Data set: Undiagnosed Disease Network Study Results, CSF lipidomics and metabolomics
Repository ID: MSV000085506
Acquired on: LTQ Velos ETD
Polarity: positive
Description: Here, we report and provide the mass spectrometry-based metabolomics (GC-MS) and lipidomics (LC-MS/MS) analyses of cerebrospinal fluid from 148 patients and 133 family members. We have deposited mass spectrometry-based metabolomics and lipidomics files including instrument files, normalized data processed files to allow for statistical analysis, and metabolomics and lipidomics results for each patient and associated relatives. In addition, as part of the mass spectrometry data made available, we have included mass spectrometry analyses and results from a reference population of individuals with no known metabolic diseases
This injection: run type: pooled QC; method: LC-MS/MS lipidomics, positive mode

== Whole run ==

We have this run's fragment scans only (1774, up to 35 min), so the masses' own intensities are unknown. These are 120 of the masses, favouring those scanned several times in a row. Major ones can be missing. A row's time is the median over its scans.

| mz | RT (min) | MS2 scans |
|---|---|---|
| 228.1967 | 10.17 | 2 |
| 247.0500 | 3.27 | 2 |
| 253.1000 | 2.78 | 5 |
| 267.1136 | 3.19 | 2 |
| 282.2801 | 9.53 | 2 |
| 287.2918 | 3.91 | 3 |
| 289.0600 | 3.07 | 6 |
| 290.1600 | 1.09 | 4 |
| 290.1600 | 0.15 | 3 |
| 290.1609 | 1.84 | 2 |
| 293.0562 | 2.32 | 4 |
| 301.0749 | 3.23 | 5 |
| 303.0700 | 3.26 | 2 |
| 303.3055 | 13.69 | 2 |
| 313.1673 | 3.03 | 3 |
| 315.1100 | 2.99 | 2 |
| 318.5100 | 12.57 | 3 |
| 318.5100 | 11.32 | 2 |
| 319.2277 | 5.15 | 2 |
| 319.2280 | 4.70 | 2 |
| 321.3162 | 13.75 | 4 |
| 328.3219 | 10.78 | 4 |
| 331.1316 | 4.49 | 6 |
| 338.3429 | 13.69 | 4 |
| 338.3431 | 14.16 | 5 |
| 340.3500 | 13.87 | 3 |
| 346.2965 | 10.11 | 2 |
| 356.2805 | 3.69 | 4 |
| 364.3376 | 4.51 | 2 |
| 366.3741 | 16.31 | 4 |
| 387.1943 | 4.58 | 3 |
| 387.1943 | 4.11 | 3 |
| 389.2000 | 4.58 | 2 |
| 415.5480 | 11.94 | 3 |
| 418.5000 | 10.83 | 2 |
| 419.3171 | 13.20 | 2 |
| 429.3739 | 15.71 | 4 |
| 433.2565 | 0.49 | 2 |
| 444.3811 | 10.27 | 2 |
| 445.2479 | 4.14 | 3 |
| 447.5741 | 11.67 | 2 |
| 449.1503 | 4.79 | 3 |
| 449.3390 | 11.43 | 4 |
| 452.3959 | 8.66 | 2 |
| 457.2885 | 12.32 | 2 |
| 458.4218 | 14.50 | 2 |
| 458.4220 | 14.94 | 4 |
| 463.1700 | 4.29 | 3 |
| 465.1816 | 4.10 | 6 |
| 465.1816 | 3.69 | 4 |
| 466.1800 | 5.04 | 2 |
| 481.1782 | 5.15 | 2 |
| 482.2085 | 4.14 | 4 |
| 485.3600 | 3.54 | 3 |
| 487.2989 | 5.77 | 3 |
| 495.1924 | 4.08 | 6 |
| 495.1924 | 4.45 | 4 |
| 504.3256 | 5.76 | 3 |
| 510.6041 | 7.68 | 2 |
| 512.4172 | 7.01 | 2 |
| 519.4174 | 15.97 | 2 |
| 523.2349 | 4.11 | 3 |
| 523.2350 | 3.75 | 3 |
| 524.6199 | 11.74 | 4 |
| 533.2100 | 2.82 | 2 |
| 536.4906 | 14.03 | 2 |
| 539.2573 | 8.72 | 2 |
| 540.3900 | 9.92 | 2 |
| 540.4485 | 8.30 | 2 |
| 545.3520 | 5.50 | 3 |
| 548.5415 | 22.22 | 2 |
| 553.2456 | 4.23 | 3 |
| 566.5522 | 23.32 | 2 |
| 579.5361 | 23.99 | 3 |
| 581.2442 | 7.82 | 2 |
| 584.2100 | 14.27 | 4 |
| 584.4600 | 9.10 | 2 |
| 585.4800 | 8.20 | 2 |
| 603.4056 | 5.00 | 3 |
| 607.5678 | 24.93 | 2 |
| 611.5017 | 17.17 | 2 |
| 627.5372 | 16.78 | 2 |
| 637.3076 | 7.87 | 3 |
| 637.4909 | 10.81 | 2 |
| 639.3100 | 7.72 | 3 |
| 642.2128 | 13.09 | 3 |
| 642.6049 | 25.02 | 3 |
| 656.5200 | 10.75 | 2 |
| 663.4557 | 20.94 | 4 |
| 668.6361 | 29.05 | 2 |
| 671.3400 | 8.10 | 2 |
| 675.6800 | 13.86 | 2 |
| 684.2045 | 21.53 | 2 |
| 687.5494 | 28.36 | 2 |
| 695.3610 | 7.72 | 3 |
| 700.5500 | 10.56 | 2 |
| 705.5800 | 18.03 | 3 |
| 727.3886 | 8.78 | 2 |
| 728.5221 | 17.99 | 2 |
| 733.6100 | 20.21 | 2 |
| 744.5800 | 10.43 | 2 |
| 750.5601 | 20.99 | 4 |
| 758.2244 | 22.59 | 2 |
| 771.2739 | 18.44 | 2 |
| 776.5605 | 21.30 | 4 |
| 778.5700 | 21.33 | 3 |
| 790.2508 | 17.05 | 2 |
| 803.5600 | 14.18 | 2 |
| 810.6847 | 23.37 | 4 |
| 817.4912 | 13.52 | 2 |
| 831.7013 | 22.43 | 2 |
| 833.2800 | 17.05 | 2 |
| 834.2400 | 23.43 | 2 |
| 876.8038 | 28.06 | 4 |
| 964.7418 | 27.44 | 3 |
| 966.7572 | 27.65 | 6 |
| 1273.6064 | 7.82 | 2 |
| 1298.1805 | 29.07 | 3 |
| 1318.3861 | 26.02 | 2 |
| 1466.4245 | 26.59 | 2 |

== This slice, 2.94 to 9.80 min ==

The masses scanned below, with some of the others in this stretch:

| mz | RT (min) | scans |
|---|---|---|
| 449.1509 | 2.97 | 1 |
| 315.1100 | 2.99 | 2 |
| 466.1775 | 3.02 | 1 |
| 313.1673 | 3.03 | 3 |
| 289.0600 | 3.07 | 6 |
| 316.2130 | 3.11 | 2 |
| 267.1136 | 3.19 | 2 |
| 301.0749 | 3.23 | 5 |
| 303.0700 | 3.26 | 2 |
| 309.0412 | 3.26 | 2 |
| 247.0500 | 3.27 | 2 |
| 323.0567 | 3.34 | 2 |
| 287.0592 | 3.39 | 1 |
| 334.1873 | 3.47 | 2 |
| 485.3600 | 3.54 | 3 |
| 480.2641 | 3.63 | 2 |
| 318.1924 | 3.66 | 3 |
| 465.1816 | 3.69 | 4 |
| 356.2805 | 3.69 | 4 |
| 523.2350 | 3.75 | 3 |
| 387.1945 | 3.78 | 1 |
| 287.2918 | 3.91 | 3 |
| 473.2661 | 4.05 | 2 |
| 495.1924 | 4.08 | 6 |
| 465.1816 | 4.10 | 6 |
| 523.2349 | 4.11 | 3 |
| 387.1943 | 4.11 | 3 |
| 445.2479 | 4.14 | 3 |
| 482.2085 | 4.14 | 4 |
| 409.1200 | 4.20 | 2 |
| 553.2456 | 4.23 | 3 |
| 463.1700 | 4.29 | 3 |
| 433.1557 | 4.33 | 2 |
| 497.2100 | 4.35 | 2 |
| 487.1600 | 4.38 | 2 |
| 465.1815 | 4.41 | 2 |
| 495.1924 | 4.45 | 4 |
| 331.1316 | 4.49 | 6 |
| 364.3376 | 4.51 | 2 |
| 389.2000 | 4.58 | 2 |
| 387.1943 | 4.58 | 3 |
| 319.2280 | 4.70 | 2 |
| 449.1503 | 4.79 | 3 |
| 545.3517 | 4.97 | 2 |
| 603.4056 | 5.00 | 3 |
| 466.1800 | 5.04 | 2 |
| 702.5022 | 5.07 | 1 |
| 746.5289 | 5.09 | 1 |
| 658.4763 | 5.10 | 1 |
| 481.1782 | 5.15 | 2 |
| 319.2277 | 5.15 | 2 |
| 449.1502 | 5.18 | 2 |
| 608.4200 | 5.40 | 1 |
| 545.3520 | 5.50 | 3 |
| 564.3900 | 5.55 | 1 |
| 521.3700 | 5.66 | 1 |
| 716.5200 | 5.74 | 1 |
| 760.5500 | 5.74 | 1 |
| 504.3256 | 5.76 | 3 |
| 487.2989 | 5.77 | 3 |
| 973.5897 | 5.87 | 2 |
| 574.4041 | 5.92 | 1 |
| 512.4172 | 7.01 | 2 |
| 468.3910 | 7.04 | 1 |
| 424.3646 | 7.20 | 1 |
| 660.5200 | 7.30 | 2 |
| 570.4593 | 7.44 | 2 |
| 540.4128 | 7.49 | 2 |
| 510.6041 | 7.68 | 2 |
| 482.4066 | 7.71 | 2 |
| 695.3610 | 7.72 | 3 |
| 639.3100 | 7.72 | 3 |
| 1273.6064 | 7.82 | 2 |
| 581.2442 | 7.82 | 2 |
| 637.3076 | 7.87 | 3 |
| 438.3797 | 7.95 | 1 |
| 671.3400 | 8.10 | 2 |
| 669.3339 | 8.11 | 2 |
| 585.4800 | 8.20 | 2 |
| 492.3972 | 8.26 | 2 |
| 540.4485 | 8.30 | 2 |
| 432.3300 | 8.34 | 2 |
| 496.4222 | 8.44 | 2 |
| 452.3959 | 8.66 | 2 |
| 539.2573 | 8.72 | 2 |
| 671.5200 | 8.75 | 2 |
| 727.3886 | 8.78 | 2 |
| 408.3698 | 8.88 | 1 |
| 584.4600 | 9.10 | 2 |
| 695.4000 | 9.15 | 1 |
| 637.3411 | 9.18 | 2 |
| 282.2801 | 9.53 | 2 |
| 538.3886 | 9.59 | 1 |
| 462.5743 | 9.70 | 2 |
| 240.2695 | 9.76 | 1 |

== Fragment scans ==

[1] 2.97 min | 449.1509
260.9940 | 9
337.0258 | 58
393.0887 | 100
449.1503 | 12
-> Mass differences fit C4H8 to 393.0887. Ranked ion formulas (unconfirmed): C19H31O8P2+ 0.15.

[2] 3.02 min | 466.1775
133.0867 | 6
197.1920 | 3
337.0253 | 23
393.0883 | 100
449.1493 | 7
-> By mass alone: 133.0867 C6H13O3+.

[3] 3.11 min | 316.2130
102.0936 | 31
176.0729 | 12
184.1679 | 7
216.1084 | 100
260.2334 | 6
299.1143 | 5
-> Composition C16H30NO5+; not identified further. A better scan would help confirm this. Some main peaks are unassigned, so the spectrum may be mixed.

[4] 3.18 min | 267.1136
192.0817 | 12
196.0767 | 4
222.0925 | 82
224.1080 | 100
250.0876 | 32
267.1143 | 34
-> Composition C16H15N2O2+; not identified further. Likely class: Benzazepines.
Peaks:
  192.0817 C14H10N+ loss of C2H5NO2
  222.0925 C15H12NO+ loss of CH3NO
  224.1080 C15H14NO+ loss of HNCO
  250.0876 C16H12NO2+ loss of NH3
  267.1143 C16H15N2O2+ precursor

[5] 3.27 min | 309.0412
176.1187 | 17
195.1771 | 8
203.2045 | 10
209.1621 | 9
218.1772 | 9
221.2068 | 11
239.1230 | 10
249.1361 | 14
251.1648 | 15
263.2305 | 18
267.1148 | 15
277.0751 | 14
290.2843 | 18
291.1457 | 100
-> Composition C15H11ClN2NaO2+; not identified further. This ion alone may not settle the call.

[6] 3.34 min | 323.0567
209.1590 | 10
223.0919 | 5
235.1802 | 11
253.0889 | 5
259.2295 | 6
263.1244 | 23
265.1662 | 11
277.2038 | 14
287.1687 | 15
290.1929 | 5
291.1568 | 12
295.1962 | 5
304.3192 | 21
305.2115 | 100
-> Best ion formula, uncertain: C16H13ClN2NaO2+. This ion alone may not settle the call.

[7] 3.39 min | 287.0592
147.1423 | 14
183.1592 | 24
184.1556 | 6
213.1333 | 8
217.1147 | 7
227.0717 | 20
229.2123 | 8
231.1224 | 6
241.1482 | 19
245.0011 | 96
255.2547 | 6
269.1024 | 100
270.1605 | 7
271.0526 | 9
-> Composition C15H12ClN2O2+; not identified further. A better scan would help confirm this.

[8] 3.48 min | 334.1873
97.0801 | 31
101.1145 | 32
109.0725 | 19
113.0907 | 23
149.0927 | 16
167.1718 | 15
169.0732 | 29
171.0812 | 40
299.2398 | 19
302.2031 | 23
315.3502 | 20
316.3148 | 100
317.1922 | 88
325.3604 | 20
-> Composition C15H28NO7+; not identified further. A better scan would help confirm this. Some main peaks are unassigned, so the spectrum may be mixed.

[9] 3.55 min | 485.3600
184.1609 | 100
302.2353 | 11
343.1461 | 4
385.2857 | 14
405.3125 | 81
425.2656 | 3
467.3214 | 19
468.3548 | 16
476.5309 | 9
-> Composition C26H49N2O6+; not identified further. A better scan would help confirm this.

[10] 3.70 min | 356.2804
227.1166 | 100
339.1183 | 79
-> Best ion formula, uncertain: C20H38NO4+.

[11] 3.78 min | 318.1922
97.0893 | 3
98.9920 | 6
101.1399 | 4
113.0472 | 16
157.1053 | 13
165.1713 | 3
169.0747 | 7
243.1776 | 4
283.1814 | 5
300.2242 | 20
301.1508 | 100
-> Best ion formula, uncertain: C15H28NO6+. A better scan would help confirm this.

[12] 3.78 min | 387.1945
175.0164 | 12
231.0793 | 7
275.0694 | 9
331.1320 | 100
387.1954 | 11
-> Mass differences fit C4H8 to 331.1320. Ranked ion formulas (unconfirmed): C19H32O6P+ 0.58; C24H28NaO3+ 0.09. If C19H32O6P+: peaks explained: 331.1320 C15H24O6P+, 275.0694 C11H16O6P+, 231.0793 C10H16O4P+, 175.0164 C6H8O4P+.

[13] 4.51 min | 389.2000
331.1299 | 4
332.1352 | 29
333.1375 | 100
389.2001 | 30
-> Mass differences fit C4H8 to 333.1375. Ranked ion formulas (unconfirmed): C22H30ClN2O2+ 0.10.

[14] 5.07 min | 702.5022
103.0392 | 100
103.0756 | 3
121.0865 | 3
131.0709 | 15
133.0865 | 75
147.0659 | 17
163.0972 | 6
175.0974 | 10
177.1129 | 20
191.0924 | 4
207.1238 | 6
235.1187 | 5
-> C34H72NO13+; most likely C34H68O13 as [M+NH4]+. No structure assigned. Likely class: Carboxylic acids and derivatives.
Ranked candidates for C34H68O13 [M+NH4]+:
  CCCCCCCCOCCOCCOCCOCCOCCOCCOCCOCCOCCOCCOCC(=O)OC(C)(C)C, p=19%
  CCCCCCCCCCCCOCCOCCOCCOCCOCCOCCOCCOCCOCCOCCOCC(=O)O, p=10%
  CCCCCCCCCCCCOC(=O)COCCOCCOCCOCCOCCOCCOCCOCCOCCOCCO (in silico), p=3%
  something else, p=68%
Peaks:
  103.0392 C4H7O3+
  131.0709 C6H11O3+
  133.0865 C6H13O3+
  147.0659 C6H11O4+
  163.0972 C7H15O4+
  175.0974 C8H15O4+
  177.1129 C8H17O4+
  191.0924 C8H15O5+
  207.1238 C9H19O5+
  235.1187 C10H19O6+

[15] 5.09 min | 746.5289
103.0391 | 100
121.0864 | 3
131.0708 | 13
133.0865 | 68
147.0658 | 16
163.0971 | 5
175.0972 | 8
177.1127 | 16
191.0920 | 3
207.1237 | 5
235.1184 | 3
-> C36H76NO14+; most likely C36H72O14 as [M+NH4]+. No structure assigned. Likely class: Carboxylic acids and derivatives.
Ranked candidates for C36H72O14 [M+NH4]+:
  CCCCCCCCCCCCOCCOCCOCCOCCOCCOCCOCCOCCOCCOCCOCCOCC(=O)O, p=21%
  CCCCCCCCOCCOCCOCCOCCOCCOCCOCCOCCOCCOCCOCCOCC(=O)OC(C)(C)C, p=19%
  something else, p=60%
Peaks:
  103.0391 C4H7O3+
  131.0708 C6H11O3+
  133.0865 C6H13O3+
  147.0658 C6H11O4+
  163.0971 C7H15O4+
  175.0972 C8H15O4+
  177.1127 C8H17O4+
  207.1237 C9H19O5+

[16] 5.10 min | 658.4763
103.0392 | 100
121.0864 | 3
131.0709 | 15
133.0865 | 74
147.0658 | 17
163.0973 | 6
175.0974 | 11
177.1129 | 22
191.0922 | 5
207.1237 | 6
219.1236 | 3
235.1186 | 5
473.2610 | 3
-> C32H68NO12+; most likely C32H64O12 as [M+NH4]+. No structure assigned. Likely class: Carboxylic acids and derivatives.
Ranked candidates for C32H64O12 [M+NH4]+:
  CCCCCCCCCCCCOCCOCCOCCOCCOCCOCCOCCOCCOCCOCC(=O)O, p=16%
  CCCCCCCCOCCOCCOCCOCCOCCOCCOCCOCCOCCOCC(=O)OC(C)(C)C, p=13%
  CCCCCCCCCCCCOC(=O)COCCOCCOCCOCCOCCOCCOCCOCCOCCO (in silico), p=4%
  something else, p=67%
Peaks:
  103.0392 C4H7O3+
  131.0709 C6H11O3+
  133.0865 C6H13O3+
  147.0658 C6H11O4+
  163.0973 C7H15O4+
  175.0974 C8H15O4+
  177.1129 C8H17O4+
  191.0922 C8H15O5+
  207.1237 C9H19O5+
  235.1186 C10H19O6+

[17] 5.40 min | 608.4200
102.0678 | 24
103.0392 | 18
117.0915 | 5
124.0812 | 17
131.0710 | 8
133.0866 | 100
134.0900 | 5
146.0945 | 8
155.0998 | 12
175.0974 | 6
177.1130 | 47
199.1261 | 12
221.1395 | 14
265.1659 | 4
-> By mass alone: 133.0866 C6H13O3+, 131.0710 C6H11O3+, 117.0915 C6H13O2+, 103.0392 C4H7O3+. Commonly read as 133.0866 (polyethylene glycol unit), though other structures fit.

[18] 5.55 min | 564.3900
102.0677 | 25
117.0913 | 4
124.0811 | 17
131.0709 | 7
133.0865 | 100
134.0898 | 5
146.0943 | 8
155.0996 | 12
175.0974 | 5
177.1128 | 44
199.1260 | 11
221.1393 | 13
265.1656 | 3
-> By mass alone: 133.0865 C6H13O3+, 131.0709 C6H11O3+. Commonly read as 133.0865 (polyethylene glycol unit), though other structures fit.

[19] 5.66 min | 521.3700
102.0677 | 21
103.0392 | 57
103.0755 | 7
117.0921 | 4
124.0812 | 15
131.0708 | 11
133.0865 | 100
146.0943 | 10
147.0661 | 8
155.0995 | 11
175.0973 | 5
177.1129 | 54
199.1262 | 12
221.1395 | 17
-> Ranked ion formulas (unconfirmed): C27H53O9+ 0.66. The first would be C27H52O9 as [M+H]+. If C27H53O9+: assigned ions: 221.1395 C10H21O5+, 177.1129 C8H17O4+, 175.0973 C8H15O4+, 147.0661 C6H11O4+, 133.0865 C6H13O3+, 131.0708 C6H11O3+, 103.0755 C5H11O2+, 103.0392 C4H7O3+.

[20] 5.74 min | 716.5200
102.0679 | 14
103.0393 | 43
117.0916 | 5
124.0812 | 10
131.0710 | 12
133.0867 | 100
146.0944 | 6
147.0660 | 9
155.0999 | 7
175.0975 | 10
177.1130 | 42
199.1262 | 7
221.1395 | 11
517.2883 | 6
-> By mass alone: 147.0660 C6H11O4+, 133.0867 C6H13O3+, 131.0710 C6H11O3+, 103.0393 C4H7O3+. Commonly read as 133.0867 (polyethylene glycol unit), though other structures fit.

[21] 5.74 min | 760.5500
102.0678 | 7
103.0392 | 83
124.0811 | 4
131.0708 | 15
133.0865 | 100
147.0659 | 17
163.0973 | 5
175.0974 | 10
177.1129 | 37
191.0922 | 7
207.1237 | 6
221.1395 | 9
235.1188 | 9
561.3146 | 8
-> By mass alone: 163.0973 C7H15O4+, 147.0659 C6H11O4+, 133.0865 C6H13O3+, 131.0708 C6H11O3+, 103.0392 C4H7O3+. Commonly read as 133.0865 (polyethylene glycol unit), though other structures fit.

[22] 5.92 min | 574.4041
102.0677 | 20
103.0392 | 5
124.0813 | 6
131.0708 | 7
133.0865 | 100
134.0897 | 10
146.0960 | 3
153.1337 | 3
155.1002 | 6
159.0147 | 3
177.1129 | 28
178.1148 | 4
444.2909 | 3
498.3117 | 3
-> By mass alone: 133.0865 C6H13O3+, 131.0708 C6H11O3+. Commonly read as 133.0865 (polyethylene glycol unit), though other structures fit.

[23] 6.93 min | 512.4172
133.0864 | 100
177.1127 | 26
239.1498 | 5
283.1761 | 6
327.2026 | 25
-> C26H58NO8+; most likely C26H54O8 as [M+NH4]+. No structure assigned.
Ranked candidates for C26H54O8 [M+NH4]+:
  Dodecylheptaglycol, CCCCCCCCCCCCOCCOCCOCCOCCOCCOCCOCCO, p=38%
  CCCCCCCCCCC(C)OCCOCCOCCOCCOCCOCCOCCO (in silico), p=4%
  CCCCCCCC(CCCC)OCCOCCOCCOCCOCCOCCOCCO, p=4%
  something else, p=54%
Peaks:
  133.0864 C6H13O3+
  177.1127 C8H17O4+
  239.1498 C10H23O6+
  283.1761 C12H27O7+
  327.2026 C14H31O8+

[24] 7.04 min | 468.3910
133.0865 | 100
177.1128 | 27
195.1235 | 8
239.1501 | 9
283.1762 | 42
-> C24H54NO7+; most likely C24H50O7 as [M+NH4]+. No structure assigned.
Peaks:
  195.1235 C8H19O5+
  239.1501 C10H23O6+
  283.1762 C12H27O7+

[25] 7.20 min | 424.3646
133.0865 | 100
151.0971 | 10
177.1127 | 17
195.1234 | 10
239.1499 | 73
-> [M+NH4]+ of C22H46O6; probably Laureth-5, CCCCCCCCCCCCOCCOCCOCCOCCOCCO or a near isomer.
Ranked candidates for C22H46O6 [M+NH4]+:
  Laureth-5, CCCCCCCCCCCCOCCOCCOCCOCCOCCO, p=44%
  CCCCCCCCCCC(C)OCCOCCOCCOCCOCCO, p=17%
  CCCCCCCCCC(CC)OCCOCCOCCOCCOCCO, p=4%
  CCCCCCCC(CCCC)OCCOCCOCCOCCOCCO, p=3%
  something else, p=32%
Peaks:
  151.0971 C6H15O4+
  195.1234 C8H19O5+
  239.1499 C10H23O6+

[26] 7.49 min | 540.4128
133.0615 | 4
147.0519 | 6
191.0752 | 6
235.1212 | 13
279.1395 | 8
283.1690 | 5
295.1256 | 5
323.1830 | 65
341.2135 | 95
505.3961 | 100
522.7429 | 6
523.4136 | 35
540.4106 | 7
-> Composition C27H58NO9+; not identified further. A better scan would help confirm this. Some main peaks are unassigned, so the spectrum may be mixed.

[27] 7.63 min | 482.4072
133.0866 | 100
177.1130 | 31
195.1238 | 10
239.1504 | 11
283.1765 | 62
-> C25H56NO7+; most likely C25H52O7 as [M+NH4]+. No structure assigned.
Ranked candidates for C25H52O7 [M+NH4]+:
  CCCCCCCCCCCCCOCCOCCOCCOCCOCCOCCO, p=24%
  CCCCCCCCCCCC(C)OCCOCCOCCOCCOCCOCCO (in silico), p=8%
  something else, p=68%
Peaks:
  195.1238 C8H19O5+
  239.1504 C10H23O6+
  283.1765 C12H27O7+

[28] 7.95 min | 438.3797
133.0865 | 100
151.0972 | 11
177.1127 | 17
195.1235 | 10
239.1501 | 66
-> C23H52NO6+; most likely C23H48O6 as [M+NH4]+. No structure assigned.
Ranked candidates for C23H48O6 [M+NH4]+:
  2-[2-[2-[2-(2-tridecoxyethoxy)ethoxy]ethoxy]ethoxy]ethanol, CCCCCCCCCCCCCOCCOCCOCCOCCOCCO, p=13%
  CCCCCCCCCCCC(C)OCCOCCOCCOCCOCCO (in silico), p=12%
  something else, p=75%
Peaks:
  151.0972 C6H15O4+
  195.1235 C8H19O5+
  239.1501 C10H23O6+

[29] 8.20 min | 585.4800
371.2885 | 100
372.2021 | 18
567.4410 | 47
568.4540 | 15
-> Best ion formula, uncertain: C30H66NO9+. The selected precursor is its M+1 isotope peak.

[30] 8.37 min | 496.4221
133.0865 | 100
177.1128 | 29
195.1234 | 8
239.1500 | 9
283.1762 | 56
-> C26H58NO7+; most likely C26H54O7 as [M+NH4]+. No structure assigned. Likely class: Organooxygen compounds.
Ranked candidates for C26H54O7 [M+NH4]+:
  3,6,9,12,15,18-Hexaoxadotriacontan-1-ol, CCCCCCCCCCCCCCOCCOCCOCCOCCOCCOCCO, p=43%
  CCCCCCCCCCCCC(C)OCCOCCOCCOCCOCCOCCO (in silico), p=7%
  something else, p=50%
Peaks:
  195.1234 C8H19O5+
  239.1500 C10H23O6+
  283.1762 C12H27O7+

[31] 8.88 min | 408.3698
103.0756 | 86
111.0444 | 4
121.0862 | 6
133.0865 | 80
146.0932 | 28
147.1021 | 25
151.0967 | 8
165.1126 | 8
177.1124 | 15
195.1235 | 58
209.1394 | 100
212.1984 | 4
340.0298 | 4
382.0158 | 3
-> By mass alone: 147.1021 C7H15O3+, 146.0932 C5H12N3O2+, 133.0865 C6H13O3+, 121.0862 C5H13O3+, 103.0756 C5H11O2+. Commonly read as 133.0865 (polyethylene glycol unit), though other structures fit.

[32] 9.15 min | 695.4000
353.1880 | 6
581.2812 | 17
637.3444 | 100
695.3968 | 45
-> Ranked ion formulas (unconfirmed): C32H59N2O14+ 0.09.

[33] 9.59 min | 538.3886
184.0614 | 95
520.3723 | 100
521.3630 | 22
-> Best ion formula, uncertain: C27H57NO7P+.
Peaks:
  184.0614 C8H10NO4+
  521.3630 C27H54O7P+ loss of NH3

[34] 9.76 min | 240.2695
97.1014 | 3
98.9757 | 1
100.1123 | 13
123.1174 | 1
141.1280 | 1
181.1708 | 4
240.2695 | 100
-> Composition C16H34N+; not identified further.
Peaks:
  97.1014 C7H13+
  100.1123 C6H14N+
  123.1174 C9H15+
  240.2695 C16H34N+ precursor

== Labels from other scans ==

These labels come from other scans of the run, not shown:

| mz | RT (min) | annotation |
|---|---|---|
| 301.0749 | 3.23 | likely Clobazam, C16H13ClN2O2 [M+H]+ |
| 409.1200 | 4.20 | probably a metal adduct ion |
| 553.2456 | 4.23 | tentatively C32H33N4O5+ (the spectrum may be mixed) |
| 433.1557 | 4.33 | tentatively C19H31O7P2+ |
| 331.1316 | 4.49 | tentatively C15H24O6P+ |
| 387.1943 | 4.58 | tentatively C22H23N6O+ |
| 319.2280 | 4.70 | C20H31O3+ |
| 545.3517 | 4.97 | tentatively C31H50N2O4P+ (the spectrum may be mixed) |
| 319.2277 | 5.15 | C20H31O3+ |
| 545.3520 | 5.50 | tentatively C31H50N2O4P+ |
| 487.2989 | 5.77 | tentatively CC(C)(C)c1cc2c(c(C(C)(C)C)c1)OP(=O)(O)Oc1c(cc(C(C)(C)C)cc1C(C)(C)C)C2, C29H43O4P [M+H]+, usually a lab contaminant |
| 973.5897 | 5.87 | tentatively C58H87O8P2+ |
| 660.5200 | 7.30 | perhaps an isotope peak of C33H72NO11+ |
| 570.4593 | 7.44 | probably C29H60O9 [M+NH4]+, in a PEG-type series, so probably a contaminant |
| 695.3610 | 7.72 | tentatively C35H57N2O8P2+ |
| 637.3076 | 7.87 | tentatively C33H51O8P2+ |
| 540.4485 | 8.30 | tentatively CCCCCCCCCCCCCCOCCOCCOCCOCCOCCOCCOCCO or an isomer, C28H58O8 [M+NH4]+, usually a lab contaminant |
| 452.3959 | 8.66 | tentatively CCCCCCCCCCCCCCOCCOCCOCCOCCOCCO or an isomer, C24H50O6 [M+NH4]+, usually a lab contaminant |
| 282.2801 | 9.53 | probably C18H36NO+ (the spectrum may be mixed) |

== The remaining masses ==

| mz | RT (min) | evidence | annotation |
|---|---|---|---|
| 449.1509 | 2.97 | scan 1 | unknown |
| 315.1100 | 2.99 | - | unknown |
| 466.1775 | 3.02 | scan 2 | unknown |
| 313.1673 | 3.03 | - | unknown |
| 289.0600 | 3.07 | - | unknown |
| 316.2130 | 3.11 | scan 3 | probably C16H30NO5+ (the spectrum may be mixed) |
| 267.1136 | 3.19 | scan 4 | C16H15N2O2+ |
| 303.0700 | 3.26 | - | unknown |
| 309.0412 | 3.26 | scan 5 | probably C15H11ClN2NaO2+ |
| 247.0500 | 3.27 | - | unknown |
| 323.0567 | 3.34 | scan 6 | tentatively C16H13ClN2NaO2+ |
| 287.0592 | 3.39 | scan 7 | probably C15H12ClN2O2+ |
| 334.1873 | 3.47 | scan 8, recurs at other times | probably C15H28NO7+ (the spectrum may be mixed) (perhaps background, or a peak's tail) |
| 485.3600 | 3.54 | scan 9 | probably C26H49N2O6+ |
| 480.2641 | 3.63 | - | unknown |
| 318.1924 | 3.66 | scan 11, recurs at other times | tentatively C15H28NO6+ (perhaps background, or a peak's tail) |
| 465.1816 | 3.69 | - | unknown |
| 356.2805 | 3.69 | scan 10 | tentatively C20H38NO4+ |
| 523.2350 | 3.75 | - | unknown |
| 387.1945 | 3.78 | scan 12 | unknown |
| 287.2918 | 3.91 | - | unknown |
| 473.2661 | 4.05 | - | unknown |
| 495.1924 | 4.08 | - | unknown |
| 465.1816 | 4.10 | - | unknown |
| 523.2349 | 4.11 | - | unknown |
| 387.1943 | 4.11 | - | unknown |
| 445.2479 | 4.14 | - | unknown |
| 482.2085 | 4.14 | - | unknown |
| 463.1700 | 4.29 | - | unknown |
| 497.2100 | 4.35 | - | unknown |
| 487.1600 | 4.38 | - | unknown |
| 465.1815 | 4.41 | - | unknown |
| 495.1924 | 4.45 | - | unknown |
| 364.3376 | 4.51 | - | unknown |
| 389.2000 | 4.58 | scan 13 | unknown |
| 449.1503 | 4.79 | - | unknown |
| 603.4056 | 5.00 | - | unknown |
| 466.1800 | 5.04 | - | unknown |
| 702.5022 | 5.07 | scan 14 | probably C34H68O13 [M+NH4]+ |
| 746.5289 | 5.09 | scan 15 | probably C36H72O14 [M+NH4]+ |
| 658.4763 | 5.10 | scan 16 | probably C32H64O12 [M+NH4]+ |
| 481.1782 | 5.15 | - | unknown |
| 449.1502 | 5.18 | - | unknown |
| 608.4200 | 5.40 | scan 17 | unknown |
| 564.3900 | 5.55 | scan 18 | unknown |
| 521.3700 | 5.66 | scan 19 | unknown |
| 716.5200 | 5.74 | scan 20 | unknown |
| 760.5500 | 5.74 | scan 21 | unknown |
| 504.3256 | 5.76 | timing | probably [M+NH4]+ of the molecule that gives 487.2989 (C29H43O4P), usually a lab contaminant |
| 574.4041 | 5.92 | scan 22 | unknown |
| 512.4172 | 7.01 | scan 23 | probably C26H54O8 [M+NH4]+ |
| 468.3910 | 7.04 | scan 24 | probably C24H50O7 [M+NH4]+ |
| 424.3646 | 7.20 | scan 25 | likely Laureth-5 or an isomer, C22H46O6 [M+NH4]+, usually a lab contaminant |
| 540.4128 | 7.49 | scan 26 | probably C27H58NO9+ (the spectrum may be mixed) |
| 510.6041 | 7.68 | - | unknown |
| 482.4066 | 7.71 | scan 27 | probably C25H52O7 [M+NH4]+, in a PEG-type series, so probably a contaminant |
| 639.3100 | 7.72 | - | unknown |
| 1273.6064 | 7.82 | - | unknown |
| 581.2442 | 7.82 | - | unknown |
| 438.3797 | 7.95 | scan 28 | probably C23H48O6 [M+NH4]+, in a PEG-type series, so probably a contaminant |
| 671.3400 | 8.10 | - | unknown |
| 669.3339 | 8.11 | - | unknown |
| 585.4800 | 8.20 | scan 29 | perhaps an isotope peak of C30H66NO9+ |
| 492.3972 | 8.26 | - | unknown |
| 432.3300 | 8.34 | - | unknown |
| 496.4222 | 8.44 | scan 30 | probably C26H54O7 [M+NH4]+, in a PEG-type series, so probably a contaminant |
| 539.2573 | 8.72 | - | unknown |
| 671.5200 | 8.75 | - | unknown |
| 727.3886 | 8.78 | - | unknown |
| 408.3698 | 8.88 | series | probably an ethoxylated polymer, one of a series 44.026 Da apart in neutral mass |
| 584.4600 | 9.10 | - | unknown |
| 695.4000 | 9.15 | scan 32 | unknown |
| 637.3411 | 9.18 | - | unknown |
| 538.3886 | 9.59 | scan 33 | tentatively C27H57NO7P+ |
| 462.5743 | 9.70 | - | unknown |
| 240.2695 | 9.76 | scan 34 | C16H34N+ |

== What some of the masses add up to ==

- At 5.77 min, 2 masses probably come from one molecule, tentatively CC(C)(C)c1cc2c(c(C(C)(C)C)c1)OP(=O)(O)Oc1c(cc(C(C)(C)C)cc1C(C)(C)C)C2 (C29H43O4P), usually a lab contaminant: 487.2989 [M+H]+ and 504.3256 [M+NH4]+.